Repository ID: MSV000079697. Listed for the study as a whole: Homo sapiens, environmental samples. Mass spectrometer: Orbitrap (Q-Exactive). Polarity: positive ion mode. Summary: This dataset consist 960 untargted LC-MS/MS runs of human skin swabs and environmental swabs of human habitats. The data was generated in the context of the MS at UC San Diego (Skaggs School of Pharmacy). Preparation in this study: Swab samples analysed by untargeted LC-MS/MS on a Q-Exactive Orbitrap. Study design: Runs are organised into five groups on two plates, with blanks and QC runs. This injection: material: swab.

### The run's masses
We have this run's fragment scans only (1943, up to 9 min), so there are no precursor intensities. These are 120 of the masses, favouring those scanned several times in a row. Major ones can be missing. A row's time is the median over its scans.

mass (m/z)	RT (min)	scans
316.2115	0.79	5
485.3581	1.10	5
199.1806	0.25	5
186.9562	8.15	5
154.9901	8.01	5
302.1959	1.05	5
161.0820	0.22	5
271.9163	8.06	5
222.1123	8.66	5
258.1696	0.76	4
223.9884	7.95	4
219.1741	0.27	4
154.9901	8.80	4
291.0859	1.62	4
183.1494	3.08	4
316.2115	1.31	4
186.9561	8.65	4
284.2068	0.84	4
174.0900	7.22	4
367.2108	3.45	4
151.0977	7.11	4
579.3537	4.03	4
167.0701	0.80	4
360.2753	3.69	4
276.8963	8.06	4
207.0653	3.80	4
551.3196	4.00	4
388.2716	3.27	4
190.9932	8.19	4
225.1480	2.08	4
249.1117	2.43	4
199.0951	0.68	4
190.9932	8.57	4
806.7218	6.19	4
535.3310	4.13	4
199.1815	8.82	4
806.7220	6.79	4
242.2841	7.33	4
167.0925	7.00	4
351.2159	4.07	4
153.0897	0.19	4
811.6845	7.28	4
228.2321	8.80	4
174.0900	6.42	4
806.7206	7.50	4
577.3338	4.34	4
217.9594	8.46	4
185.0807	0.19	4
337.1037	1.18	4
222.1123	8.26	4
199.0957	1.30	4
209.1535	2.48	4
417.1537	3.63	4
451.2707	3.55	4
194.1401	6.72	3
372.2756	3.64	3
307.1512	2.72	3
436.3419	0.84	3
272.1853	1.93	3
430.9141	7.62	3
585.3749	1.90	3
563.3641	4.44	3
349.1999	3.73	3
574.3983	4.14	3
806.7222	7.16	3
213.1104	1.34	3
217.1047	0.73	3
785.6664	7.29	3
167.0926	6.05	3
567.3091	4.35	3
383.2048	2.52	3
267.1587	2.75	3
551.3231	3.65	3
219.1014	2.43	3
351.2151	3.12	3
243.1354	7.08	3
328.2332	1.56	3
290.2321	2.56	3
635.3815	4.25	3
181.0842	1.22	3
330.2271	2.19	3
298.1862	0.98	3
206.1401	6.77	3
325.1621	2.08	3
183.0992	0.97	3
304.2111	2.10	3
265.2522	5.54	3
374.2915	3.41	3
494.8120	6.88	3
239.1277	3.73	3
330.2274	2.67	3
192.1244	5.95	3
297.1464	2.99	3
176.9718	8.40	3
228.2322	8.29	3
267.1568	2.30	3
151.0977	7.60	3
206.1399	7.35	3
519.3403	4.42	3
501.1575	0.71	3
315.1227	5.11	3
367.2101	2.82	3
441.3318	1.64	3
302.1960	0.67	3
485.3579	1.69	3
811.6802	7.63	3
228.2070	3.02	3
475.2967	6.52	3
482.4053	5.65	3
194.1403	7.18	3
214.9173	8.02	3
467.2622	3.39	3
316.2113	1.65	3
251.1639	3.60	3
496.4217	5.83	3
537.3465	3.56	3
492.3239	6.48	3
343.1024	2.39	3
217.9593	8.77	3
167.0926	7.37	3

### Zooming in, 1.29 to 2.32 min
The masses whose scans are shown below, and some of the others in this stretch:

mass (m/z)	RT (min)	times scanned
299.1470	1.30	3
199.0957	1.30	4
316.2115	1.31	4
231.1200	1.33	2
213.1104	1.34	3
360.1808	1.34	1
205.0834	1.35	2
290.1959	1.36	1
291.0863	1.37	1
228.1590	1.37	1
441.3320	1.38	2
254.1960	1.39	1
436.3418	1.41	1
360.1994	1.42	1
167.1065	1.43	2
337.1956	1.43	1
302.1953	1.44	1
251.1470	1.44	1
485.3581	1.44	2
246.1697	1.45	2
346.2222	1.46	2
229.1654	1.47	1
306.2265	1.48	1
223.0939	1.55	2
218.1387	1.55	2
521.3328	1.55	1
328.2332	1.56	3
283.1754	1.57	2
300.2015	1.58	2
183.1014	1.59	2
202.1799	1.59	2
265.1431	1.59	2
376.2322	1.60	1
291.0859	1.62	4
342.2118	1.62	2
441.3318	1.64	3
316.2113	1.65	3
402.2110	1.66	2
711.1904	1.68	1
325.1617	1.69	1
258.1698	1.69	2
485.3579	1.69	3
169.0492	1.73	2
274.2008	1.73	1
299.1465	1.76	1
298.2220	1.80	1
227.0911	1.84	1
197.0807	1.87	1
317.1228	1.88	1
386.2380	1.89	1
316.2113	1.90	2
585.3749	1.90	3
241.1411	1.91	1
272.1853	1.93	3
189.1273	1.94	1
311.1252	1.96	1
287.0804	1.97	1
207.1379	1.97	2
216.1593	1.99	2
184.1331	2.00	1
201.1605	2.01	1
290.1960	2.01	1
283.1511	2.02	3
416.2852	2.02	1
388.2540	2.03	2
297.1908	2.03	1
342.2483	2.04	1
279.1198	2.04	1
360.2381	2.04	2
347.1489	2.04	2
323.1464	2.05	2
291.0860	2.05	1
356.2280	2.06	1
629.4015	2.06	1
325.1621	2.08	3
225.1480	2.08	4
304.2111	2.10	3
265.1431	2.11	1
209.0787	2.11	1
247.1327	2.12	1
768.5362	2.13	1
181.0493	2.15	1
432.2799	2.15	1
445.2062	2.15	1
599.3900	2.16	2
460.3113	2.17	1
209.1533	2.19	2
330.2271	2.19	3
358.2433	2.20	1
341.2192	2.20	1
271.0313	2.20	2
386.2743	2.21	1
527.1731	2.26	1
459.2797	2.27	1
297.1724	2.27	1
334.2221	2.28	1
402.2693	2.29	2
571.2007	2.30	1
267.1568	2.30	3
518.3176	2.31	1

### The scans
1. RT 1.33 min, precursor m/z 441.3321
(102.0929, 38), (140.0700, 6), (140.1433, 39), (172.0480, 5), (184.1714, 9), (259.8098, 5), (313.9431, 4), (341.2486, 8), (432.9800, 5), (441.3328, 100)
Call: Ion formula C24H45N2O5+; adduct and structure open. This scan alone may not settle the call.

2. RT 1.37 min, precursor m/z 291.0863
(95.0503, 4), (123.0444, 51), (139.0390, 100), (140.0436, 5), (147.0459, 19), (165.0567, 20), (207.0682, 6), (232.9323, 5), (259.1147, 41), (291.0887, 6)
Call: [M+H]+ of C15H14O6, probably epicatechin, Oc1cc(O)c2c(c1)OC(c1ccc(O)c(O)c1)C(O)C2. Likely class: Flavonoids.
Possible structures for C15H14O6 [M+H]+ (probability): 0.81 epicatechin, Oc1cc(O)c2c(c1)OC(c1ccc(O)c(O)c1)C(O)C2; 0.03 Oc1cc(O)c(CC2OC2c2ccc(O)c(O)c2)c(O)c1; 0.16 other
Annotated peaks: 95.0503: C6H7O+; 123.0444: C7H7O2+; 139.0390: C7H7O3+; 291.0887: C15H15O6+ precursor

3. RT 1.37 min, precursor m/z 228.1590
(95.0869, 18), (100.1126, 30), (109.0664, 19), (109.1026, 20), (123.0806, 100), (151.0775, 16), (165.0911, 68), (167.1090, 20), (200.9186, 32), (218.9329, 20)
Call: Ion formula C12H22NO3+; adduct and structure open. This scan alone may not settle the call.
Annotated peaks: 100.1126: C6H14N+; 123.0806: C8H11O+; 165.0911: C10H13O2+

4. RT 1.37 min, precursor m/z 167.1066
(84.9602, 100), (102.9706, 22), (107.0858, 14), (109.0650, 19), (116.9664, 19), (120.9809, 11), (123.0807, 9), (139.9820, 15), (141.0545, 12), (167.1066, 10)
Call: Ion C10H15O2+, likely [M+H]+ of C10H14O2; structure open. Much of the strong signal is not assigned to this ion.

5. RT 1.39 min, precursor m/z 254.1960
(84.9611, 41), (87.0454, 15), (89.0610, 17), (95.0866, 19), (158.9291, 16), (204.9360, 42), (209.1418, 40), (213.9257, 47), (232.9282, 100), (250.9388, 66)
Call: Best ion formula, uncertain: C11H28NO5+. This scan alone may not settle the call. Much of the strong signal is not assigned to this ion.

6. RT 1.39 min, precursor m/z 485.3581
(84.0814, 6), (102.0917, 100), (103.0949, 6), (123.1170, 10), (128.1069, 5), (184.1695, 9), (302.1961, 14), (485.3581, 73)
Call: [M+H]+ of C26H48N2O6, probably CC1(C)CC(OC(=O)CCC(=O)OC2CC(C)(C)N(CCO)C(C)(C)C2)CC(C)(C)N1CCO. Likely class: Piperidines.
Possible structures for C26H48N2O6 [M+H]+ (probability): 0.72 CC1(C)CC(OC(=O)CCC(=O)OC2CC(C)(C)N(CCO)C(C)(C)C2)CC(C)(C)N1CCO; 0.04 CCON1C(C)(C)CC(OC(=O)CCC(=O)OC2CC(C)(C)N(OCC)C(C)(C)C2)CC1(C)C; 0.24 other
Annotated peaks: 84.0814: C5H10N+ tetrahydropyridinium (piperidine type); 102.0917: C5H12NO+; 123.1170: C9H15+; 128.1069: C7H14NO+; 184.1695: C11H22NO+ (*C1CC(C)(C)N(CCO)C(C)(C)C1); 302.1961: C15H28NO5+ (*OC(=O)CCC(=O)OC1CC(C)(C)N(CCO)C(C)(C)C1); 485.3581: C26H49N2O6+ precursor

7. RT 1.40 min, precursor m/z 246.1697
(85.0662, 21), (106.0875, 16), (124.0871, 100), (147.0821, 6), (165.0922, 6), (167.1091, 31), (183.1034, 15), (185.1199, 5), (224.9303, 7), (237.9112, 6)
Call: Ion formula C12H24NO4+; adduct and structure open. This scan alone may not settle the call.

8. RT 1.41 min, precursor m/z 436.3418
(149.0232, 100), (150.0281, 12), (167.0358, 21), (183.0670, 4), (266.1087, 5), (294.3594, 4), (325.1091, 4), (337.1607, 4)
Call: Ion formula C26H46NO4+; adduct and structure open. This scan alone may not settle the call.
Possible structures for C26H42O4 [M+NH4]+ (probability): 0.13 Dinonyl phthalate, CCCCCCCCCOC(=O)c1ccccc1C(=O)OCCCCCCCCC; 0.06 2-octadecoxycarbonylbenzoic acid, CCCCCCCCCCCCCCCCCCOC(=O)c1ccccc1C(=O)O; 0.05 2-(16-methylheptadecan-7-yloxycarbonyl)benzoic acid, CCCCCCC(CCCCCCCCC(C)C)OC(=O)c1ccccc1C(=O)O; 0.04 2-(2-methylheptadecan-4-yloxycarbonyl)benzoic acid, CCCCCCCCCCCCCC(CC(C)C)OC(=O)c1ccccc1C(=O)O; 0.03 Octyl decyl phthalate, CCCCCCCCCCOC(=O)c1ccccc1C(=O)OCCCCCCCC; 0.69 other
Annotated peaks: 149.0232: C8H5O3+

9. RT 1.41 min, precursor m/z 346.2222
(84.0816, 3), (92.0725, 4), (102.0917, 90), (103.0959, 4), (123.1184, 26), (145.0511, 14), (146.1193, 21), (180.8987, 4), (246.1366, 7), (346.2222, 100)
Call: Ion C17H32NO6+, likely [M+H]+ of C17H31NO6; structure open. This scan alone may not settle the call.
Possible structures for C17H31NO6 [M+H]+ (probability): 0.14 CC1(C)CC(OC(=O)CCC(=O)OCCO)CC(C)(C)N1CCO (in silico); 0.05 CC1(C)CC(OCCOC(=O)CCC(=O)O)CC(C)(C)N1CCO (in silico); 0.81 other
Annotated peaks: 102.0917: C5H12NO+; 346.2222: C17H32NO6+ precursor

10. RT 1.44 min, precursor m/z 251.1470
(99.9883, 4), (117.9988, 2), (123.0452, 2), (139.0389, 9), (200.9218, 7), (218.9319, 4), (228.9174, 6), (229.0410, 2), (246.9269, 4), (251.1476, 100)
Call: Best ion formula, uncertain: C10H20N4NaO2+. This ion alone may not settle the call.

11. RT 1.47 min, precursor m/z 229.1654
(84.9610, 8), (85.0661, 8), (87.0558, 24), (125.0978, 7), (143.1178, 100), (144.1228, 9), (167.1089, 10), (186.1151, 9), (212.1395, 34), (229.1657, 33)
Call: Best ion formula, uncertain: C10H21N4O2+. The call may need more than this one scan.
Possible structures for C10H20N4O2 [M+H]+ (probability): 0.12 NCCCCCCNC(=O)N1CCNC1=O (in silico); 0.03 O=C1NCCCCCCNC(=O)NCCN1 (in silico); 0.85 other
Annotated peaks: 87.0558: C3H7N2O+; 143.1178: C7H15N2O+ loss of C3H6N2O; 212.1395: C10H18N3O2+ loss of NH3; 229.1657: C10H21N4O2+ precursor

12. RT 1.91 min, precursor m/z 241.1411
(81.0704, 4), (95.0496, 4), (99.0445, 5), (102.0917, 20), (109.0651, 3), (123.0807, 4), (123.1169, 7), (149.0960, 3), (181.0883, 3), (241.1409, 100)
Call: Best ion formula, uncertain: C11H22NaO4+. This scan alone may not settle the call.
Annotated peaks: 81.0704: C6H9+; 95.0496: C6H7O+; 99.0445: C5H7O2+; 109.0651: C7H9O+; 123.0807: C8H11O+; 123.1169: C9H15+; 149.0960: C10H13O+; 241.1409: C11H22NaO4+ precursor

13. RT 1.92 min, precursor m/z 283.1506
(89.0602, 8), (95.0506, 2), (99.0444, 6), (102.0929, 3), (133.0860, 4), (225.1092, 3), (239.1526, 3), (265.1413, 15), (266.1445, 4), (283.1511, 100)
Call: Ion C13H24NaO5+, likely [M+Na]+ of C13H24O5; structure open. This scan alone may not settle the call.
Annotated peaks: 89.0602: C4H9O2+; 99.0444: C5H7O2+; 133.0860: C6H13O3+; 225.1092: C10H18NaO4+ loss of C3H6O; 265.1413: C13H22NaO4+ loss of H2O; 283.1511: C13H24NaO5+ precursor

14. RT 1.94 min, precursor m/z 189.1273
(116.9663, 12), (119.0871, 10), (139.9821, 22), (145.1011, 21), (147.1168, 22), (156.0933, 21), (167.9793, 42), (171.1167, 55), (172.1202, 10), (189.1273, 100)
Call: Ion formula C13H17O+; adduct and structure open. This scan alone may not settle the call.
Possible structures for C13H16O [M+H]+ (probability): 0.12 2-methyl-3-prop-2-enyl-1,6,7,7a-tetrahydroinden-5-one, C=CCC1=C(C)CC2CCC(=O)C=C12; 0.04 5-ethenyl-4a-methyl-3,4,7,8-tetrahydronaphthalen-2-one, C=CC1=CCCC2=CC(=O)CCC12C; 0.04 3-methyl-5-prop-1-en-2-yltricyclo[4.3.0.01,4]non-2-en-7-one, C=C(C)C1C2C(=O)CCC23C=C(C)C13; 0.80 other
Annotated peaks: 145.1011: C11H13+ loss of C2H4O; 147.1168: C11H15+ loss of C2H2O; 156.0933: C12H12+•; 171.1167: C13H15+ loss of H2O; 189.1273: C13H17O+ precursor

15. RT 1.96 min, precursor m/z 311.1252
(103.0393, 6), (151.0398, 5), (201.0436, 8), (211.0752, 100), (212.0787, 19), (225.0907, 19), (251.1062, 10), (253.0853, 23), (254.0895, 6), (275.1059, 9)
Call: Fragments with one fitting formula: 103.0393 C4H7O3+. Formula candidates: C17H20NaO4+, score 0.21. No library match.

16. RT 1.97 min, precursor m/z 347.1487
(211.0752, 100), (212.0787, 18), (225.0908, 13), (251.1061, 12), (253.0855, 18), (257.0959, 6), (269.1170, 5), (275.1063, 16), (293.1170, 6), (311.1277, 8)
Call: [M+H]+ of C19H22O6; a weak lead is Oc1ccc2cc1-c1cc(ccc1O)CC(O)C(O)CC(O)C(O)C2 or something close to it.
Possible structures for C19H22O6 [M+H]+ (probability): 0.35 Oc1ccc2cc1-c1cc(ccc1O)CC(O)C(O)CC(O)C(O)C2; 0.11 Oc1ccc2cc1-c1cc(ccc1O)CC(O)C(O)C(O)CC(O)C2; 0.54 other
Annotated peaks: 211.0752: C14H11O2+; 225.0908: C15H13O2+; 251.1061: C17H15O2+; 253.0855: C16H13O3+; 257.0959: C19H13O+; 269.1170: C17H17O3+ loss of C2H6O3; 275.1063: C19H15O2+; 293.1170: C19H17O3+ loss of 3 H2O; 311.1277: C19H19O4+ loss of 2 H2O

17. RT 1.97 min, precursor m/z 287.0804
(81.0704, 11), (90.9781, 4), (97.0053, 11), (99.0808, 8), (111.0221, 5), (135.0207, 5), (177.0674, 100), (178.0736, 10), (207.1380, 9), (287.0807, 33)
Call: Best ion formula, uncertain: C9H21O6P2+. This scan alone may not settle the call.
Possible structures for C9H20O6P2 [M+H]+ (probability): 0.24 CCC1(COP(C)(=O)OC)COP(C)(=O)OC1; 0.06 COP1(=O)OC(C)(P(=O)(OC)OC)CC1(C)C; 0.06 CCC1(COP(C)(=O)CO)COP(C)(=O)OC1; 0.64 other
Annotated peaks: 81.0704: C6H9+; 97.0053: CH6O3P+; 99.0808: C6H11O+; 135.0207: C4H8O3P+; 177.0674: C7H14O3P+; 287.0807: C9H21O6P2+ precursor

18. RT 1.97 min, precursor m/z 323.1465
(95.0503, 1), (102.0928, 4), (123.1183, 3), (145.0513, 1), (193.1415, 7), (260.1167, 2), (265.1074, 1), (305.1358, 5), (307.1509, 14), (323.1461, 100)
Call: Ion C15H24NaO6+, likely [M+Na]+ of C15H24O6; structure open.

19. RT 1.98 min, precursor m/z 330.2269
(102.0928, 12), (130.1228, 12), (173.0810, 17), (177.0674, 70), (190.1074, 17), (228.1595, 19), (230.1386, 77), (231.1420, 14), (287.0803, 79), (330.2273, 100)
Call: Best ion formula, uncertain: C17H32NO5+. This scan alone may not settle the call.

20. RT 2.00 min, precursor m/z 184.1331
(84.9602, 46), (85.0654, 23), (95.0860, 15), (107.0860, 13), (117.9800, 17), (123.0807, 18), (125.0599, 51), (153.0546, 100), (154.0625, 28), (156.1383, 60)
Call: Ion formula C10H18NO2+; adduct and structure open. This scan alone may not settle the call. Much of the strong signal is not assigned to this ion.

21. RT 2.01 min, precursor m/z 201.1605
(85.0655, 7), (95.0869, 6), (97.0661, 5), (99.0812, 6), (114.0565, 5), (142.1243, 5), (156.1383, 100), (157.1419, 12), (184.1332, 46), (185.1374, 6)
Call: Best ion formula, uncertain: C10H21N2O2+. This scan alone may not settle the call.
Annotated peaks: 85.0655: C5H9O+; 99.0812: C6H11O+; 156.1383: C9H18NO+ loss of CH3NO; 184.1332: C10H18NO2+ loss of NH3

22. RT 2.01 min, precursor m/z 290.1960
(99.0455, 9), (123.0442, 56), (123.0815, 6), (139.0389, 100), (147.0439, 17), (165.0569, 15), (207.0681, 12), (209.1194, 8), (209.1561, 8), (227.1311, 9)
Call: Ion C14H28NO5+, likely [M+NH4]+ of C14H24O5; structure open. This scan alone may not settle the call.
Annotated peaks: 123.0442: C7H7O2+; 123.0815: C8H11O+; 139.0389: C7H7O3+; 147.0439: C9H7O2+

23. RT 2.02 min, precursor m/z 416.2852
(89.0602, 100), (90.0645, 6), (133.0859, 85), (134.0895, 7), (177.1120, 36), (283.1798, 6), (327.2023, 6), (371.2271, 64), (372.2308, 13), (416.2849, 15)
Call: Ion C18H42NO9+, likely [M+NH4]+ of C18H38O9; structure open.
Possible structures for C18H38O9 [M+NH4]+ (probability): 0.41 3,6,9,12,15,18,21,24-octaoxahexacosan-1-ol, CCOCCOCCOCCOCCOCCOCCOCCOCCO; 0.59 other
Annotated peaks: 89.0602: C4H9O2+; 133.0859: C6H13O3+; 177.1120: C8H17O4+; 327.2023: C14H31O8+ loss of C4H11NO; 371.2271: C16H35O9+ loss of C2H7N; 416.2849: C18H42NO9+ precursor

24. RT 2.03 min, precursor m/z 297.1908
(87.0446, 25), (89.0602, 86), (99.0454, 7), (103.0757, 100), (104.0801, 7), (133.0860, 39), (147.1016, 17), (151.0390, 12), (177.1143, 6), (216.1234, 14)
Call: Tentatively hexaethylene glycol monomethyl ether, COCCOCCOCCOCCOCCOCCO (C13H28O7, [M+H]+).
Possible structures for C13H28O7 [M+H]+ (probability): 0.59 hexaethylene glycol monomethyl ether, COCCOCCOCCOCCOCCOCCO; 0.41 other
Annotated peaks: 87.0446: C4H7O2+; 89.0602: C4H9O2+; 103.0757: C5H11O2+; 133.0860: C6H13O3+; 147.1016: C7H15O3+

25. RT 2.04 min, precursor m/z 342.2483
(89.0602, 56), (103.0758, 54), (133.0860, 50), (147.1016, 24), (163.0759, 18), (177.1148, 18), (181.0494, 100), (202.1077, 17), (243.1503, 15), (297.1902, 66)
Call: Ion C15H36NO7+, likely [M+NH4]+ of C15H32O7; structure open.
Annotated peaks: 89.0602: C4H9O2+; 103.0758: C5H11O2+; 133.0860: C6H13O3+; 147.1016: C7H15O3+; 163.0759: C10H11O2+; 177.1148: C11H15NO+•; 297.1902: C13H29O7+ loss of C2H7N

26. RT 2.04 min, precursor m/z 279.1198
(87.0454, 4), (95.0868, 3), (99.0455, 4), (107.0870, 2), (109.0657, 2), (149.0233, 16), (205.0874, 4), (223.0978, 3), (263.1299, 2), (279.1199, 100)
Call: Ion formula C13H20NaO5+; adduct and structure open. This ion alone may not settle the call.
Annotated peaks: 109.0657: C7H9O+; 149.0233: C8H5O3+; 223.0978: C12H15O4+; 279.1199: C13H20NaO5+ precursor

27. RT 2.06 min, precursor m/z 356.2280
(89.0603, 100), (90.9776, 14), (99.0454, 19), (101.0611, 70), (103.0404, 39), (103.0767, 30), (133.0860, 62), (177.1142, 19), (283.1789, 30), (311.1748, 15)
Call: Ion formula C15H34NO8+; adduct and structure open. This scan alone may not settle the call.

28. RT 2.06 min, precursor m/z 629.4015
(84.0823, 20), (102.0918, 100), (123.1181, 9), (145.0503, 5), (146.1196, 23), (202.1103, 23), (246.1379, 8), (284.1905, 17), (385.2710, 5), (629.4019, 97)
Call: Best ion formula, uncertain: C32H57N2O10+.
Possible structures for C32H56N2O10 [M+H]+ (probability): 0.14 CC1(C)CC(OC(=O)CCC(=O)OCCOC(=O)CCC(=O)OC2CC(C)(C)N(CCO)C(C)(C)C2)CC(C)(C)N1CCO (in silico); 0.86 other
Annotated peaks: 102.0918: C5H12NO+; 145.0503: C6H9O4+; 202.1103: C12H14N2O+•; 385.2710: C20H37N2O5+; 629.4019: C32H57N2O10+ precursor

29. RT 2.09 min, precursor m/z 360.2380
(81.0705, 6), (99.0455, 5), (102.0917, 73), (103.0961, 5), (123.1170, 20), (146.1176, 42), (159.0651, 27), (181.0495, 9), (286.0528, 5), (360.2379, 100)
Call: Ion C18H34NO6+, likely [M+H]+ of C18H33NO6; structure open. This scan alone may not settle the call.
Annotated peaks: 81.0705: C6H9+; 102.0917: C5H12NO+; 123.1170: C9H15+; 146.1176: C7H16NO2+; 159.0651: C7H11O4+; 181.0495: C9H9O4+; 360.2379: C18H34NO6+ precursor

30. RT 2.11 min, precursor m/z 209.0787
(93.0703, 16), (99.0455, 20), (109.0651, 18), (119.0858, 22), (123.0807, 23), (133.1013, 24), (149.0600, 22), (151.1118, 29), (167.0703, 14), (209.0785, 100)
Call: Fragments with one fitting formula: 123.0807 C8H11O+, 109.0651 C7H9O+, 93.0703 C7H9+. No formula scored well. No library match.

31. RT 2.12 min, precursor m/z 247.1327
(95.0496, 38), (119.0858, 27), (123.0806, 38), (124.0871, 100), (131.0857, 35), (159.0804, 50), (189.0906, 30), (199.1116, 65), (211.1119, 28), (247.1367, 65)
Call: Precursor loses 2 H2O to 211.1119. Fragments with one fitting formula: 131.0857 C10H11+, 124.0871 C6H10N3+, 123.0806 C8H11O+, 119.0858 C9H11+, 95.0496 C6H7O+. No formula scored well. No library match.

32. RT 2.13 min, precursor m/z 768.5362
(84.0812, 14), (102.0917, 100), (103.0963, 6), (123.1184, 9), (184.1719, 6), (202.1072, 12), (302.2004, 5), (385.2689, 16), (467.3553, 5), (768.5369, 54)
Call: Fragments with one fitting formula: 102.0917 C5H12NO+, 84.0812 C5H10N+. No formula scored well. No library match.

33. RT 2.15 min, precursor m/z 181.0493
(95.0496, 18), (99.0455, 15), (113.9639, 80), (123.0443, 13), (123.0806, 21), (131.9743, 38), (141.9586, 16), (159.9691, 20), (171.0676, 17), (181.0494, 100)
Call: Ion formula C9H9O4+; adduct and structure open. Much of the strong signal is not assigned to this ion.

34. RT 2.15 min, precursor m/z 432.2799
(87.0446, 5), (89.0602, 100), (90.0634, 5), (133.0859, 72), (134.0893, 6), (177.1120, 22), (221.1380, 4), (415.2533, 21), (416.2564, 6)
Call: [M+NH4]+ of C18H38O10, probably Nonaethylene glycol, OCCOCCOCCOCCOCCOCCOCCOCCOCCO.
Possible structures for C18H38O10 [M+NH4]+ (probability): 0.88 Nonaethylene glycol, OCCOCCOCCOCCOCCOCCOCCOCCOCCO; 0.12 other
Annotated peaks: 87.0446: C4H7O2+; 89.0602: C4H9O2+ (*CCOCCO); 133.0859: C6H13O3+ (*CCOCCOCCO); 177.1120: C8H17O4+ (*CCOCCOCCOCCO); 221.1380: C10H21O5+ (*CCOCCOCCOCCOCCO); 415.2533: C18H39O10+ loss of NH3

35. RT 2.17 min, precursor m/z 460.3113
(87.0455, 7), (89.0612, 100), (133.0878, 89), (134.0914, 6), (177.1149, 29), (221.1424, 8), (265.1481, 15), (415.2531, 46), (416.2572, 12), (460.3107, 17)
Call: Best ion formula, uncertain: C20H46NO10+. This scan alone may not settle the call.

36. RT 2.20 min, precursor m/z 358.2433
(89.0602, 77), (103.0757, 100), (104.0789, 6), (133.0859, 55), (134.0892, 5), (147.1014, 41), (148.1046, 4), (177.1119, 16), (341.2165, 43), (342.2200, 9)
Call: [M+NH4]+ of C15H32O8, probably COCCOCCOCCOCCOCCOCCOCCO.
Possible structures for C15H32O8 [M+NH4]+ (probability): 0.76 COCCOCCOCCOCCOCCOCCOCCO; 0.24 other
Annotated peaks: 89.0602: C4H9O2+; 103.0757: C5H11O2+ (*CCOCCOC); 133.0859: C6H13O3+; 147.1014: C7H15O3+ (*CCOCCOCCOC); 177.1119: C8H17O4+; 341.2165: C15H33O8+ loss of NH3

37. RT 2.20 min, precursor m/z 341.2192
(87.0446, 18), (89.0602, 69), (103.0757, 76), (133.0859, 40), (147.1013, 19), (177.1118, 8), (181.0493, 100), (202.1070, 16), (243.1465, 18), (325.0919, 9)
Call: Fragments with one fitting formula: 103.0757 C5H11O2+, 89.0602 C4H9O2+, 87.0446 C4H7O2+. No formula scored well. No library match.

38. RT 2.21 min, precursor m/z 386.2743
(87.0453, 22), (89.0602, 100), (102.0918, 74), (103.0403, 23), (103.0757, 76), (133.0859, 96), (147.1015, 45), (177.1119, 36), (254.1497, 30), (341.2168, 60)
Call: Best ion formula, uncertain: C17H40NO8+. Likely class: Organooxygen compounds.
Annotated peaks: 89.0602: C4H9O2+; 103.0757: C5H11O2+; 133.0859: C6H13O3+; 147.1015: C7H15O3+; 177.1119: C8H17O4+; 341.2168: C15H33O8+ loss of C2H7N

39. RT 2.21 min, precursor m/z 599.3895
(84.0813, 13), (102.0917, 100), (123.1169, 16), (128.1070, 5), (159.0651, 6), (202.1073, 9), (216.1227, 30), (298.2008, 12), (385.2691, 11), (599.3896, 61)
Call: Fragments with one fitting formula: 123.1169 C9H15+, 102.0917 C5H12NO+, 84.0813 C5H10N+. Formula candidates: C31H55N2O9+, score 0.40. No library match.

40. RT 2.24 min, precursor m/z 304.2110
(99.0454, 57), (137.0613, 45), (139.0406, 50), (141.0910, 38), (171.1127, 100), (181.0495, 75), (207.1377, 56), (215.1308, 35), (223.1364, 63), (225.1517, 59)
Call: Best ion formula, uncertain: C15H30NO5+. This scan alone may not settle the call. Much of the strong signal is not assigned to this ion.

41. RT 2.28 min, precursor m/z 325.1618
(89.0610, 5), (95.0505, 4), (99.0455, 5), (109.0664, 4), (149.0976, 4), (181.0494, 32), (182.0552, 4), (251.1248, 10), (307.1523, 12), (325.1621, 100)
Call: Best ion formula, uncertain: C15H26NaO6+.

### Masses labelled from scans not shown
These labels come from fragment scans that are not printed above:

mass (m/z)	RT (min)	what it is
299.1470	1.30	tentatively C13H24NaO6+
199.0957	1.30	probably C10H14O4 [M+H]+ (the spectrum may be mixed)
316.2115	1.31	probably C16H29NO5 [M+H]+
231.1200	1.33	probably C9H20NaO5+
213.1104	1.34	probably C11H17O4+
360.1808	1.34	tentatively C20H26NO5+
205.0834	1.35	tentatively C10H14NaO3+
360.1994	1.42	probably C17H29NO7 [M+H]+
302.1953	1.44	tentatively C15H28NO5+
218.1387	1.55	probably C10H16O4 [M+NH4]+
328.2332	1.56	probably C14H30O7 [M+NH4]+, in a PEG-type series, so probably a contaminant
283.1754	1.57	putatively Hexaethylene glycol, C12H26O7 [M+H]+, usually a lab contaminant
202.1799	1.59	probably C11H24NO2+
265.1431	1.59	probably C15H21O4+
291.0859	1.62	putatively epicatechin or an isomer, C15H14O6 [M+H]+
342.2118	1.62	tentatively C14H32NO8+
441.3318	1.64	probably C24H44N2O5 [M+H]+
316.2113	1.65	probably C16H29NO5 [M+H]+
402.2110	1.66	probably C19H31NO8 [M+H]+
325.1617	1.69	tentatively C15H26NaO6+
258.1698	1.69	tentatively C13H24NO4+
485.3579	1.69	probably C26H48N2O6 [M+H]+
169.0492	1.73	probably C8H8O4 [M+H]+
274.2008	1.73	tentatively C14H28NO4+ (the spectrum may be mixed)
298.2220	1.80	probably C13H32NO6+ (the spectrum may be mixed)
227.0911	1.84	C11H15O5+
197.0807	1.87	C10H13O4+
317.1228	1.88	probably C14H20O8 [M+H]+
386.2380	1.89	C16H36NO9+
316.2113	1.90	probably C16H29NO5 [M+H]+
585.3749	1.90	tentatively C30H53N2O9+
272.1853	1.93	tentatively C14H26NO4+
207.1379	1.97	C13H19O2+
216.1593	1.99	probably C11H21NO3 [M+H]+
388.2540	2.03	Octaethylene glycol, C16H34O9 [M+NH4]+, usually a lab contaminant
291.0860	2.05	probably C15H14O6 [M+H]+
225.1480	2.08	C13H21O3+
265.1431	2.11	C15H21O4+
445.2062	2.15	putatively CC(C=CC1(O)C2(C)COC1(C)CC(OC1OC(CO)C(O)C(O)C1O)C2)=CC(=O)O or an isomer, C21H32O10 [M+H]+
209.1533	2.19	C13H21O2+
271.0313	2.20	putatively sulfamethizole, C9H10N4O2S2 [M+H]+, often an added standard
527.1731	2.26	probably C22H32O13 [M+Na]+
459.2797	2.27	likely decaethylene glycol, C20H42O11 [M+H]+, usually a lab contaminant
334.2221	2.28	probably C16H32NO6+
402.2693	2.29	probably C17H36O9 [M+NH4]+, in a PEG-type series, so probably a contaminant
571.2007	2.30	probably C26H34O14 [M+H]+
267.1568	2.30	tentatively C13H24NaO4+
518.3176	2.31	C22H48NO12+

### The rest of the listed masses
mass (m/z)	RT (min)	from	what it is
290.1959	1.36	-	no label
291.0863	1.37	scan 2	likely epicatechin, C15H14O6 [M+H]+
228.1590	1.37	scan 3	probably C12H22NO3+
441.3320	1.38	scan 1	probably C24H45N2O5+
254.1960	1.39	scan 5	tentatively C11H28NO5+ (the spectrum may be mixed)
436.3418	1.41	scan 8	probably C26H46NO4+
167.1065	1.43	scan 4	probably C10H14O2 [M+H]+ (the spectrum may be mixed)
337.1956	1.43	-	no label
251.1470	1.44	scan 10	tentatively C10H20N4NaO2+
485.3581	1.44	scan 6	likely CC1(C)CC(OC(=O)CCC(=O)OC2CC(C)(C)N(CCO)C(C)(C)C2)CC(C)(C)N1CCO, C26H48N2O6 [M+H]+, usually a lab contaminant
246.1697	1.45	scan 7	probably C12H24NO4+
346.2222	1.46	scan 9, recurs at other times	probably C17H31NO6 [M+H]+ (perhaps background, or a peak's tail)
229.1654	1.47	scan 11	tentatively C10H21N4O2+
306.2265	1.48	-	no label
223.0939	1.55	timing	probably [M+Na]+ of the molecule that gives 218.1387 (C10H16O4)
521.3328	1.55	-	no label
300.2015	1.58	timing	probably [M+NH4]+ of the molecule that gives 283.1754 (putatively Hexaethylene glycol), usually a lab contaminant
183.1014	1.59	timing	probably [M+H-H2O]+ of the molecule that gives 218.1387 (C10H16O4)
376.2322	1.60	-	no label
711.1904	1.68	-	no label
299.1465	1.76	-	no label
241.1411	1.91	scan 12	tentatively C11H22NaO4+
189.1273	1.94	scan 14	probably C13H17O+
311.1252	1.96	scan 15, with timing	probably [M+K]+ of the molecule that gives 290.1960 (C14H24O5)
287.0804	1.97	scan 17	tentatively C9H21O6P2+
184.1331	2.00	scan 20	probably C10H18NO2+ (the spectrum may be mixed)
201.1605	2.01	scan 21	tentatively C10H21N2O2+
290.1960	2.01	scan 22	probably C14H24O5 [M+NH4]+
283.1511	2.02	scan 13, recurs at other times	probably C13H24O5 [M+Na]+ (perhaps background, or a peak's tail)
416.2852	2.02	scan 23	probably C18H38O9 [M+NH4]+, in a PEG-type series, so probably a contaminant
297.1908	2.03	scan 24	tentatively hexaethylene glycol monomethyl ether, C13H28O7 [M+H]+, usually a lab contaminant
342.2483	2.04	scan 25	probably C15H32O7 [M+NH4]+
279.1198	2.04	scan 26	probably C13H20NaO5+
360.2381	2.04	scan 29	probably C18H33NO6 [M+H]+
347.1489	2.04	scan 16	tentatively Oc1ccc2cc1-c1cc(ccc1O)CC(O)C(O)CC(O)C(O)C2 or an isomer, C19H22O6 [M+H]+
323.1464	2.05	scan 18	probably C15H24O6 [M+Na]+
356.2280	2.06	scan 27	probably C15H34NO8+
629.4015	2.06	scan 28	tentatively C32H57N2O10+
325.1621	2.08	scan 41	tentatively C15H26NaO6+
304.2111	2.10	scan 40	tentatively C15H30NO5+ (the spectrum may be mixed)
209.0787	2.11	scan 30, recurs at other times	no label (perhaps background, or a peak's tail)
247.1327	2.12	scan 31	no label
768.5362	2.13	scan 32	no label
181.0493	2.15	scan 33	probably C9H9O4+ (the spectrum may be mixed)
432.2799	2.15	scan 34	likely Nonaethylene glycol, C18H38O10 [M+NH4]+, usually a lab contaminant
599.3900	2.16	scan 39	no label
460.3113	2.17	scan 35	tentatively C20H46NO10+, in a PEG-type series, so probably a contaminant
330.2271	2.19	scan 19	tentatively C17H32NO5+
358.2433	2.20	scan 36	likely COCCOCCOCCOCCOCCOCCOCCO, C15H32O8 [M+NH4]+, usually a lab contaminant
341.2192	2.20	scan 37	no label
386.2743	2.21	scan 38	tentatively C17H40NO8+
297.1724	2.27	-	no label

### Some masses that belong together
- At 1.55 min, 3 masses probably come from one molecule, C10H16O4: 218.1387 [M+NH4]+, 223.0939 [M+Na]+ and 183.1014 [M+H-H2O]+.
- At 1.57 min, 2 masses probably come from one molecule, putatively Hexaethylene glycol (C12H26O7), usually a lab contaminant: 283.1754 [M+H]+ and 300.2015 [M+NH4]+.
- At 2.01 min, 2 masses probably come from one molecule, C14H24O5: 290.1960 [M+NH4]+ and 311.1252 [M+K]+.